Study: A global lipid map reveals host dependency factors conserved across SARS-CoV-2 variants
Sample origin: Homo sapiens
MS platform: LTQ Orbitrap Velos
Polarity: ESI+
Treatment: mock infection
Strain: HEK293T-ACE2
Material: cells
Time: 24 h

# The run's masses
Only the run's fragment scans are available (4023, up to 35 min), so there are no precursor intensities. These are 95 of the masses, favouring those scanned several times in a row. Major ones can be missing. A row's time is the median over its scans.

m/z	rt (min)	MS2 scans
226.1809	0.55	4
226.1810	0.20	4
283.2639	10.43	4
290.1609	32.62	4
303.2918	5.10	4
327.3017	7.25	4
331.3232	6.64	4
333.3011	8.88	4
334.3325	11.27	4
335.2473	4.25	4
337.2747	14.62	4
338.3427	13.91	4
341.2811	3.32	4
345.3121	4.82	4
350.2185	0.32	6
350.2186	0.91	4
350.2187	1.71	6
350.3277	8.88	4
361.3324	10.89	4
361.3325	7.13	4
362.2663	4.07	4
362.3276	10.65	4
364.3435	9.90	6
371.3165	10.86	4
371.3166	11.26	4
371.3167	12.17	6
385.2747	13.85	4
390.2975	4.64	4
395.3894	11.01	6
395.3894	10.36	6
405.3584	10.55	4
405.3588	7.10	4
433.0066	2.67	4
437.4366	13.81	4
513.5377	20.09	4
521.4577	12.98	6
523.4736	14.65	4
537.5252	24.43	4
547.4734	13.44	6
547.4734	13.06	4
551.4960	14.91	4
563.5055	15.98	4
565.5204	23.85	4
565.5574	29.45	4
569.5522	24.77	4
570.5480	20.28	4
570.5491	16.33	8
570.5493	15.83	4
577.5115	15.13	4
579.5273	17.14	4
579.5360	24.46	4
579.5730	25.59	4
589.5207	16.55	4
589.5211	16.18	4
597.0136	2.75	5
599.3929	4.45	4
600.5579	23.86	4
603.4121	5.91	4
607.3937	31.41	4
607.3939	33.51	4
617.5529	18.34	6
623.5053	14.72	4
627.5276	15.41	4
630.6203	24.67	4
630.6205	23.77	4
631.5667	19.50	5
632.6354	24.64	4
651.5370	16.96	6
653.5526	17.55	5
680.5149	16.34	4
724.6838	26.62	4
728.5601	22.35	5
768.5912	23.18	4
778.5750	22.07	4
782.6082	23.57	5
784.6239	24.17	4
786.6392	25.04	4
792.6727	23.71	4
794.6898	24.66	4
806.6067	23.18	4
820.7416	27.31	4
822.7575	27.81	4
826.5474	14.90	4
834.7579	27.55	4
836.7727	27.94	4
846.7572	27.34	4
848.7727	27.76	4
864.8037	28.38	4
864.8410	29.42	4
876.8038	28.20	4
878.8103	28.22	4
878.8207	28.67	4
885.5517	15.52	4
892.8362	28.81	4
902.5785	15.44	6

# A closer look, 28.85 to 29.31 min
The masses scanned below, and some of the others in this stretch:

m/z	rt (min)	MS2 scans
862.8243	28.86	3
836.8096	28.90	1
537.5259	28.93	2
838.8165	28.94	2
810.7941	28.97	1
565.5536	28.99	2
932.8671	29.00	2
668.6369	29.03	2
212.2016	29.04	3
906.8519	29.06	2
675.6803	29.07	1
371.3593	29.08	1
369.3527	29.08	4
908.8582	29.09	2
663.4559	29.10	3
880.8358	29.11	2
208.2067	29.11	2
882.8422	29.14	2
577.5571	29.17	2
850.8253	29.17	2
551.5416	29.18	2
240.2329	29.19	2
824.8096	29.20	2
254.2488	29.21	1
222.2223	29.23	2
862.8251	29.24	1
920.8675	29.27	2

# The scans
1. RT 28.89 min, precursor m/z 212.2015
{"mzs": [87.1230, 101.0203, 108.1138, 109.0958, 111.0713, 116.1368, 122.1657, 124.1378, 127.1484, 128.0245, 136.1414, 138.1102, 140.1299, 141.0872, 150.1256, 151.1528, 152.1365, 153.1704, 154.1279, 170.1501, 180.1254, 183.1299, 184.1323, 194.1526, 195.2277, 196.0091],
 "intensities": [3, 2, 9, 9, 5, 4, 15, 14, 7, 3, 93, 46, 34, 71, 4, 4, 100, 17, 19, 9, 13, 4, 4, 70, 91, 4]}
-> Ion formula probably C13H26NO+. Some main peaks are unassigned, so the spectrum may be mixed.

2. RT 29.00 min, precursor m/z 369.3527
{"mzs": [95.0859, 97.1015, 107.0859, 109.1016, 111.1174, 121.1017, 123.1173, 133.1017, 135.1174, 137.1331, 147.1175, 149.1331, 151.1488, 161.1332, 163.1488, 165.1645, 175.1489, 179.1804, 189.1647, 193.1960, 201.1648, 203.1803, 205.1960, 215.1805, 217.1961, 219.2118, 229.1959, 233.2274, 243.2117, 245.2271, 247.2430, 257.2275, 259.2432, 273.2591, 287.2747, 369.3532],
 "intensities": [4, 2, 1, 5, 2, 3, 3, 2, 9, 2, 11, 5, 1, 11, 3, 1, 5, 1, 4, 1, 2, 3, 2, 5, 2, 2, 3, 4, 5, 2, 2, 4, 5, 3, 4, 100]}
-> Ion formula C27H45+; adduct and structure open. Class: Steroids and steroid derivatives.
Peaks: 369.3532 C27H45+ precursor | 287.2747 C21H35+ loss of C6H10 | 273.2591 C20H33+ loss of C7H12 | 259.2432 C19H31+ | 257.2275 C19H29+ | 247.2430 C18H31+ | 245.2271 C18H29+ | 243.2117 C18H27+ | 233.2274 C17H29+ | 229.1959 C17H25+ | 219.2118 C16H27+ | 217.1961 C16H25+ | 215.1805 C16H23+ | 205.1960 C15H25+ | 203.1803 C15H23+ | 201.1648 C15H21+ | 193.1960 C14H25+ | 189.1647 C14H21+ | 179.1804 C13H23+ | 175.1489 C13H19+ | 165.1645 C12H21+ | 163.1488 C12H19+ | 161.1332 C12H17+ | 151.1488 C11H19+ | 149.1331 C11H17+ | 147.1175 C11H15+ | 137.1331 C10H17+ | 135.1174 C10H15+ | 133.1017 C10H13+ | 123.1173 C9H15+ | 121.1017 C9H13+ | 111.1174 C8H15+ | 109.1016 C8H13+ | 107.0859 C8H11+ | 97.1015 C7H13+ | 95.0859 C7H11+

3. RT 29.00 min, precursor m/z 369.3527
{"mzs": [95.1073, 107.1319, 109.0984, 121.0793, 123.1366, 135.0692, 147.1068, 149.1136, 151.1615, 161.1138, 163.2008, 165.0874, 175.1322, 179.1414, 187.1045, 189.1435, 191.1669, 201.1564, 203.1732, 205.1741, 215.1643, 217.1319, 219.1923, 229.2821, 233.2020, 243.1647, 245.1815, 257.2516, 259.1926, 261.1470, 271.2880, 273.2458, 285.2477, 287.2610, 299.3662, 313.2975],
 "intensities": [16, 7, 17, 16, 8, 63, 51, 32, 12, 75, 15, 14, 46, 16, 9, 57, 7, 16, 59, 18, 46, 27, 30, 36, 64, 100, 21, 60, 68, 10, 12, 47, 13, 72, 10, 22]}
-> Ion formula probably C27H45+. This scan alone may not settle the call. Some main peaks are unassigned, so the spectrum may be mixed.

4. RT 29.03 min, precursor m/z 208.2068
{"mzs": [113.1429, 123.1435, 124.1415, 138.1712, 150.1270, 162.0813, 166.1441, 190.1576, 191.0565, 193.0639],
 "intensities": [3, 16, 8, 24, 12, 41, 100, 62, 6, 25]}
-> Ion formula probably C14H26N+. Some main peaks are unassigned, so the spectrum may be mixed.

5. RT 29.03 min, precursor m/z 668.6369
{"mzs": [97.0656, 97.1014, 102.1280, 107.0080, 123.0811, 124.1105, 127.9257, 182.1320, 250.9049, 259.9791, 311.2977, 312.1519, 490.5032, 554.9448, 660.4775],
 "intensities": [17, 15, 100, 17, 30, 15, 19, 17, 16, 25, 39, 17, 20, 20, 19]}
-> Ion formula probably C45H82NO2+. This scan alone may not settle the call.

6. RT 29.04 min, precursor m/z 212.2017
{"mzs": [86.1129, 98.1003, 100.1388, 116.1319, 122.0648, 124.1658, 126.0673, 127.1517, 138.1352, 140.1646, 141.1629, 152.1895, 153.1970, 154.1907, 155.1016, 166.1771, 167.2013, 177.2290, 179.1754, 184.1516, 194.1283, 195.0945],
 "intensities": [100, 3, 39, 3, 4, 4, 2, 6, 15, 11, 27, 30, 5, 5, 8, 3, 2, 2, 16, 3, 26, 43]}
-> Ion formula probably C13H26NO+. This scan alone may not settle the call. Some main peaks are unassigned, so the spectrum may be mixed.

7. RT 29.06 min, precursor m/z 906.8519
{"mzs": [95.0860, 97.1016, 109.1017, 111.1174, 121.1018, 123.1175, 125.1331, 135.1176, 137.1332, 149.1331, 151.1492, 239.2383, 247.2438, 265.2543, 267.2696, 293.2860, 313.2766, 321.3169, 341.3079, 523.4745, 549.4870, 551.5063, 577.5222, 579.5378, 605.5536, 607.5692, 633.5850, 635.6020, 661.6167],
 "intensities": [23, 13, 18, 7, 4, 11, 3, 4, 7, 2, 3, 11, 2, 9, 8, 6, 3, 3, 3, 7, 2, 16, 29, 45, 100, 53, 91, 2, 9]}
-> Level 3: TG 54:1 | C57H108O6 | [M+NH4]+.
Peaks: 661.6167 C43H81O4+ | 633.5850 C41H77O4+ | 607.5692 C39H75O4+ | 605.5536 C39H73O4+ | 579.5378 C37H71O4+ | 577.5222 C37H69O4+ | 551.5063 C35H67O4+ | 523.4745 C33H63O4+ | 293.2860 C20H37O+ | 267.2696 C18H35O+ | 265.2543 C18H33O+ | 239.2383 C16H31O+ | 137.1332 C10H17+ | 135.1176 C10H15+ | 123.1175 C9H15+ | 111.1174 C8H15+ | 109.1017 C8H13+ | 97.1016 C7H13+ | 95.0860 C7H11+

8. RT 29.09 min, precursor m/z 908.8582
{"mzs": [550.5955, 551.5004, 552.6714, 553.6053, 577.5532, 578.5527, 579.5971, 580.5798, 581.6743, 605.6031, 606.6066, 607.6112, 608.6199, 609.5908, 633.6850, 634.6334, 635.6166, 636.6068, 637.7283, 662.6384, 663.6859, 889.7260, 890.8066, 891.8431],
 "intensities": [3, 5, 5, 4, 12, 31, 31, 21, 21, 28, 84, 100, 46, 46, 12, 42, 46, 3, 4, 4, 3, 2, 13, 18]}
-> Ion formula probably C57H112NO6+. What was isolated is the M+2 isotope of that ion.

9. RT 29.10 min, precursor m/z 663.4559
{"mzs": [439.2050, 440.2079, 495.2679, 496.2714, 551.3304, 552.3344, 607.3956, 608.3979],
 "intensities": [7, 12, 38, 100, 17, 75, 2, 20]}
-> Likely Tris(2,4-di-tert-butylphenyl)phosphate, CC(C)(C)c1ccc(OP(=O)(Oc2ccc(C(C)(C)C)cc2C(C)(C)C)Oc2ccc(C(C)(C)C)cc2C(C)(C)C)c(C(C)(C)C)c1 (C42H63O4P, [M+H]+).

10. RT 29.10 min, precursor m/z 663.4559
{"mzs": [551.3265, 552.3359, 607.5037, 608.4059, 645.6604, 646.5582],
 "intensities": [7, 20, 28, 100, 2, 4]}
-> Ion formula C42H64O4P+; adduct and structure open. This scan alone may not settle the call. Some main peaks are unassigned, so the spectrum may be mixed.

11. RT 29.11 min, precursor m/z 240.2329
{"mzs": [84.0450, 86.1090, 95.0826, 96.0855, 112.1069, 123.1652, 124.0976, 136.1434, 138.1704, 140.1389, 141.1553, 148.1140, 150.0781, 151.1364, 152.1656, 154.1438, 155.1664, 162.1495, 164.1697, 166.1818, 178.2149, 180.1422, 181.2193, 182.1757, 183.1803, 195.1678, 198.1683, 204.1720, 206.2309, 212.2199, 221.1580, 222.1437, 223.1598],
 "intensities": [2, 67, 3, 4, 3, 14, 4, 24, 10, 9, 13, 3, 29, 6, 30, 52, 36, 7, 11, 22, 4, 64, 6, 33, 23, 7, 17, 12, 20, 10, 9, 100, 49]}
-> Ion formula probably C15H30NO+. Some main peaks are unassigned, so the spectrum may be mixed.

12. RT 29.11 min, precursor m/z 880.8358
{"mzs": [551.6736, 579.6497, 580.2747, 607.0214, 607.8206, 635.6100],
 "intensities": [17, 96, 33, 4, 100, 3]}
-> Ion formula probably C55H110NO6+. This scan alone may not settle the call.

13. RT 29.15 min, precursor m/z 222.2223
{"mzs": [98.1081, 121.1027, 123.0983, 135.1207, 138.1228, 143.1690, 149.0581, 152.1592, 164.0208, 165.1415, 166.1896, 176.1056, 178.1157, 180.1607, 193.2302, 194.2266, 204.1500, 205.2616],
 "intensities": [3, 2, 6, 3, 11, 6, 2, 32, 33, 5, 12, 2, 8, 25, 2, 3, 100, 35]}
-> Ion formula probably C15H28N+. This scan alone may not settle the call. Some main peaks are unassigned, so the spectrum may be mixed.

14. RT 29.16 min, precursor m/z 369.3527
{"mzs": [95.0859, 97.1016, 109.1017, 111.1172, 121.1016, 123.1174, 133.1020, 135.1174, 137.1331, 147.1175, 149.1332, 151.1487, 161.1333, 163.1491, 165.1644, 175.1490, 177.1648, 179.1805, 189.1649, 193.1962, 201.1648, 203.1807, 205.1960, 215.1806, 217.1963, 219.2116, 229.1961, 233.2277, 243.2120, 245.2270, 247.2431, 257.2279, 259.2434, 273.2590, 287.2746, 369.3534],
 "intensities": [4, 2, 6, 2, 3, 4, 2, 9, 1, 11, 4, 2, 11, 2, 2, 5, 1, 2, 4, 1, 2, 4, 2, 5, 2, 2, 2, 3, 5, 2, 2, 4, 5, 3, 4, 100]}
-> Ion formula C27H45+; adduct and structure open. Class: Steroids and steroid derivatives.
Peaks: 369.3534 C27H45+ precursor | 287.2746 C21H35+ loss of C6H10 | 273.2590 C20H33+ loss of C7H12 | 259.2434 C19H31+ | 257.2279 C19H29+ | 247.2431 C18H31+ | 245.2270 C18H29+ | 243.2120 C18H27+ | 233.2277 C17H29+ | 229.1961 C17H25+ | 219.2116 C16H27+ | 217.1963 C16H25+ | 215.1806 C16H23+ | 205.1960 C15H25+ | 203.1807 C15H23+ | 201.1648 C15H21+ | 193.1962 C14H25+ | 189.1649 C14H21+ | 179.1805 C13H23+ | 177.1648 C13H21+ | 175.1490 C13H19+ | 165.1644 C12H21+ | 163.1491 C12H19+ | 161.1333 C12H17+ | 151.1487 C11H19+ | 149.1332 C11H17+ | 147.1175 C11H15+ | 137.1331 C10H17+ | 135.1174 C10H15+ | 133.1020 C10H13+ | 123.1174 C9H15+ | 121.1016 C9H13+ | 111.1172 C8H15+ | 109.1017 C8H13+ | 97.1016 C7H13+ | 95.0859 C7H11+

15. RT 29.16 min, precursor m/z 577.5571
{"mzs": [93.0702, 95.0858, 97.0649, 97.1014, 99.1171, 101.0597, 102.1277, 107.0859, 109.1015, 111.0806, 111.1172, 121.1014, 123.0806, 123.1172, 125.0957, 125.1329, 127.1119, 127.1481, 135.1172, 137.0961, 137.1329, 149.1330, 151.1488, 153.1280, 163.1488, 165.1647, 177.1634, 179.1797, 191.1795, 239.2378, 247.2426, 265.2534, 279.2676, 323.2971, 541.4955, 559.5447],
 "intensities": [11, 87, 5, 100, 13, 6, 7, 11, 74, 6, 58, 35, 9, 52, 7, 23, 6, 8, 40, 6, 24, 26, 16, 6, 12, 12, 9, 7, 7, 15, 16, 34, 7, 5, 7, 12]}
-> Level 4: C38H73O3+.
Peaks: 559.5447 C38H71O2+ loss of H2O | 323.2971 C21H39O2+ | 279.2676 C19H35O+ | 265.2534 C18H33O+ | 247.2426 C18H31+ | 239.2378 C16H31O+ | 191.1795 C14H23+ | 179.1797 C13H23+ | 177.1634 C13H21+ | 165.1647 C12H21+ | 163.1488 C12H19+ | 153.1280 C10H17O+ | 151.1488 C11H19+ | 149.1330 C11H17+ | 137.1329 C10H17+ | 137.0961 C9H13O+ | 135.1172 C10H15+ | 127.1481 C9H19+ | 127.1119 C8H15O+ | 125.1329 C9H17+ | 125.0957 C8H13O+ | 123.1172 C9H15+ | 123.0806 C8H11O+ | 121.1014 C9H13+ | 111.1172 C8H15+ | 111.0806 C7H11O+ | 109.1015 C8H13+ | 107.0859 C8H11+ | 101.0597 C5H9O2+ | 99.1171 C7H15+ | 97.1014 C7H13+ | 97.0649 C6H9O+ | 95.0858 C7H11+ | 93.0702 C7H9+

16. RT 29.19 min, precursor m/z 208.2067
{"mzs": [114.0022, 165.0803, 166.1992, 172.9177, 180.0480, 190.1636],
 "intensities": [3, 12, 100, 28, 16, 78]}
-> Ion formula probably C14H26N+. Some main peaks are unassigned, so the spectrum may be mixed.

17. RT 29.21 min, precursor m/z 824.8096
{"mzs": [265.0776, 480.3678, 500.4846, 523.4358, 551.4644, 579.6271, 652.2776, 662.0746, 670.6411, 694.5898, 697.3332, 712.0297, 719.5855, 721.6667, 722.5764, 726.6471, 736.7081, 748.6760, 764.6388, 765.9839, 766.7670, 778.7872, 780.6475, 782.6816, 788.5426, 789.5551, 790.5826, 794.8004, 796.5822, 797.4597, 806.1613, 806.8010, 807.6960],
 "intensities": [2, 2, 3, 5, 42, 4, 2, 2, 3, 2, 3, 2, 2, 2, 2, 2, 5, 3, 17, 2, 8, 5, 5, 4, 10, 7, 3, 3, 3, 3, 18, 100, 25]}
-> Probably Cer 52:0;O4, C52H105NO5, as [M+H]+.

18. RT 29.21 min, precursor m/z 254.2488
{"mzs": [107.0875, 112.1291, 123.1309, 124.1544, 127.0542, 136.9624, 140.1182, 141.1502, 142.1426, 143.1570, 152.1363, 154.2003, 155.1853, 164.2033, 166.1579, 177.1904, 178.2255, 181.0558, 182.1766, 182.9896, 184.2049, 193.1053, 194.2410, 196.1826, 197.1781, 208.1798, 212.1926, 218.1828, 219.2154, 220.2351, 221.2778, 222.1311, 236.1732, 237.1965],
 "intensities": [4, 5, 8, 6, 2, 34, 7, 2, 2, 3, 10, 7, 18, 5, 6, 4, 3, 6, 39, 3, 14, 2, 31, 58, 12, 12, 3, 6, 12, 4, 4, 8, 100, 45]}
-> Ion formula probably C16H32NO+. Some main peaks are unassigned, so the spectrum may be mixed.

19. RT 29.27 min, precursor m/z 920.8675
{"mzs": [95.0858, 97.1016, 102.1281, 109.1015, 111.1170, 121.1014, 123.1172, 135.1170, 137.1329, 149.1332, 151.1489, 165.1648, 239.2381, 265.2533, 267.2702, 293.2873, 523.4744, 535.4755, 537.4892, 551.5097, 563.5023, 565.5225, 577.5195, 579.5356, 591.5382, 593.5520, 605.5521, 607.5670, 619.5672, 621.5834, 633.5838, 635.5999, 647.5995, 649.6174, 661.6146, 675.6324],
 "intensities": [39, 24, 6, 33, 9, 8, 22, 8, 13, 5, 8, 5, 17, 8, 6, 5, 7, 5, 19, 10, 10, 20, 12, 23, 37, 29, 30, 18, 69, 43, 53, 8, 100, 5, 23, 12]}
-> Level 3: TG 55:1 | C58H110O6 | [M+NH4]+.
Peaks: 675.6324 C44H83O4+ | 661.6146 C43H81O4+ | 649.6174 C42H81O4+ | 647.5995 C42H79O4+ | 635.5999 C41H79O4+ | 633.5838 C41H77O4+ | 621.5834 C40H77O4+ | 619.5672 C40H75O4+ | 607.5670 C39H75O4+ | 605.5521 C39H73O4+ | 593.5520 C38H73O4+ | 591.5382 C38H71O4+ | 579.5356 C37H71O4+ | 577.5195 C37H69O4+ | 565.5225 C36H69O4+ | 563.5023 C36H67O4+ | 537.4892 C34H65O4+ | 535.4755 C34H63O4+ | 523.4744 C33H63O4+ | 267.2702 C18H35O+ | 265.2533 C18H33O+ | 239.2381 C16H31O+ | 165.1648 C12H21+ | 151.1489 C11H19+ | 149.1332 C11H17+ | 137.1329 C10H17+ | 135.1170 C10H15+ | 123.1172 C9H15+ | 121.1014 C9H13+ | 111.1170 C8H15+ | 109.1015 C8H13+ | 102.1281 C6H16N+ | 97.1016 C7H13+ | 95.0858 C7H11+

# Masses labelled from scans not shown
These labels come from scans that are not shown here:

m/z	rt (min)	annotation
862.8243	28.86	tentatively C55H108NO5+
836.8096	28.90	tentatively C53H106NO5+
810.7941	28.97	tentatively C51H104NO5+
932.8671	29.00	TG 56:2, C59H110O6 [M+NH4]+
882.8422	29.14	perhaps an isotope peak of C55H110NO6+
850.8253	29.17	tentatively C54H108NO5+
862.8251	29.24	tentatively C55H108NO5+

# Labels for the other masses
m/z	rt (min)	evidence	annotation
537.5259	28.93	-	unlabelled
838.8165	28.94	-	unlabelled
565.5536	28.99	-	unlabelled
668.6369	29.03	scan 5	tentatively C45H82NO2+
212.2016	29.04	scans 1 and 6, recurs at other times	tentatively C13H26NO+ (the spectrum may be mixed) (perhaps background, or a peak's tail)
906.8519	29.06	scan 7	TG 54:1, C57H108O6 [M+NH4]+
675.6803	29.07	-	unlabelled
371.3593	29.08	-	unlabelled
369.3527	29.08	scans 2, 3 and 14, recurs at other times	C27H45+ (perhaps background, or a peak's tail)
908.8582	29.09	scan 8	perhaps an isotope peak of C57H112NO6+
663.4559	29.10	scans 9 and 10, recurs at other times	likely Tris(2,4-di-tert-butylphenyl)phosphate, C42H63O4P [M+H]+, usually a lab contaminant (perhaps background, or a peak's tail)
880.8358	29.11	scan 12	tentatively C55H110NO6+
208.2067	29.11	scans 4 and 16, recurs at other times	tentatively C14H26N+ (the spectrum may be mixed) (perhaps background, or a peak's tail)
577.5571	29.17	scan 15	C38H73O3+
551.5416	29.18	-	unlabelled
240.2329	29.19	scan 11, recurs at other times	tentatively C15H30NO+ (the spectrum may be mixed) (perhaps background, or a peak's tail)
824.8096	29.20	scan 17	likely Cer 52:0;O4, C52H105NO5 [M+H]+
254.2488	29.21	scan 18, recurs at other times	tentatively C16H32NO+ (the spectrum may be mixed) (perhaps background, or a peak's tail)
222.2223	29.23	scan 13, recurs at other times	tentatively C15H28N+ (the spectrum may be mixed) (perhaps background, or a peak's tail)
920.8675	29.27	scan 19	TG 55:1, C58H110O6 [M+NH4]+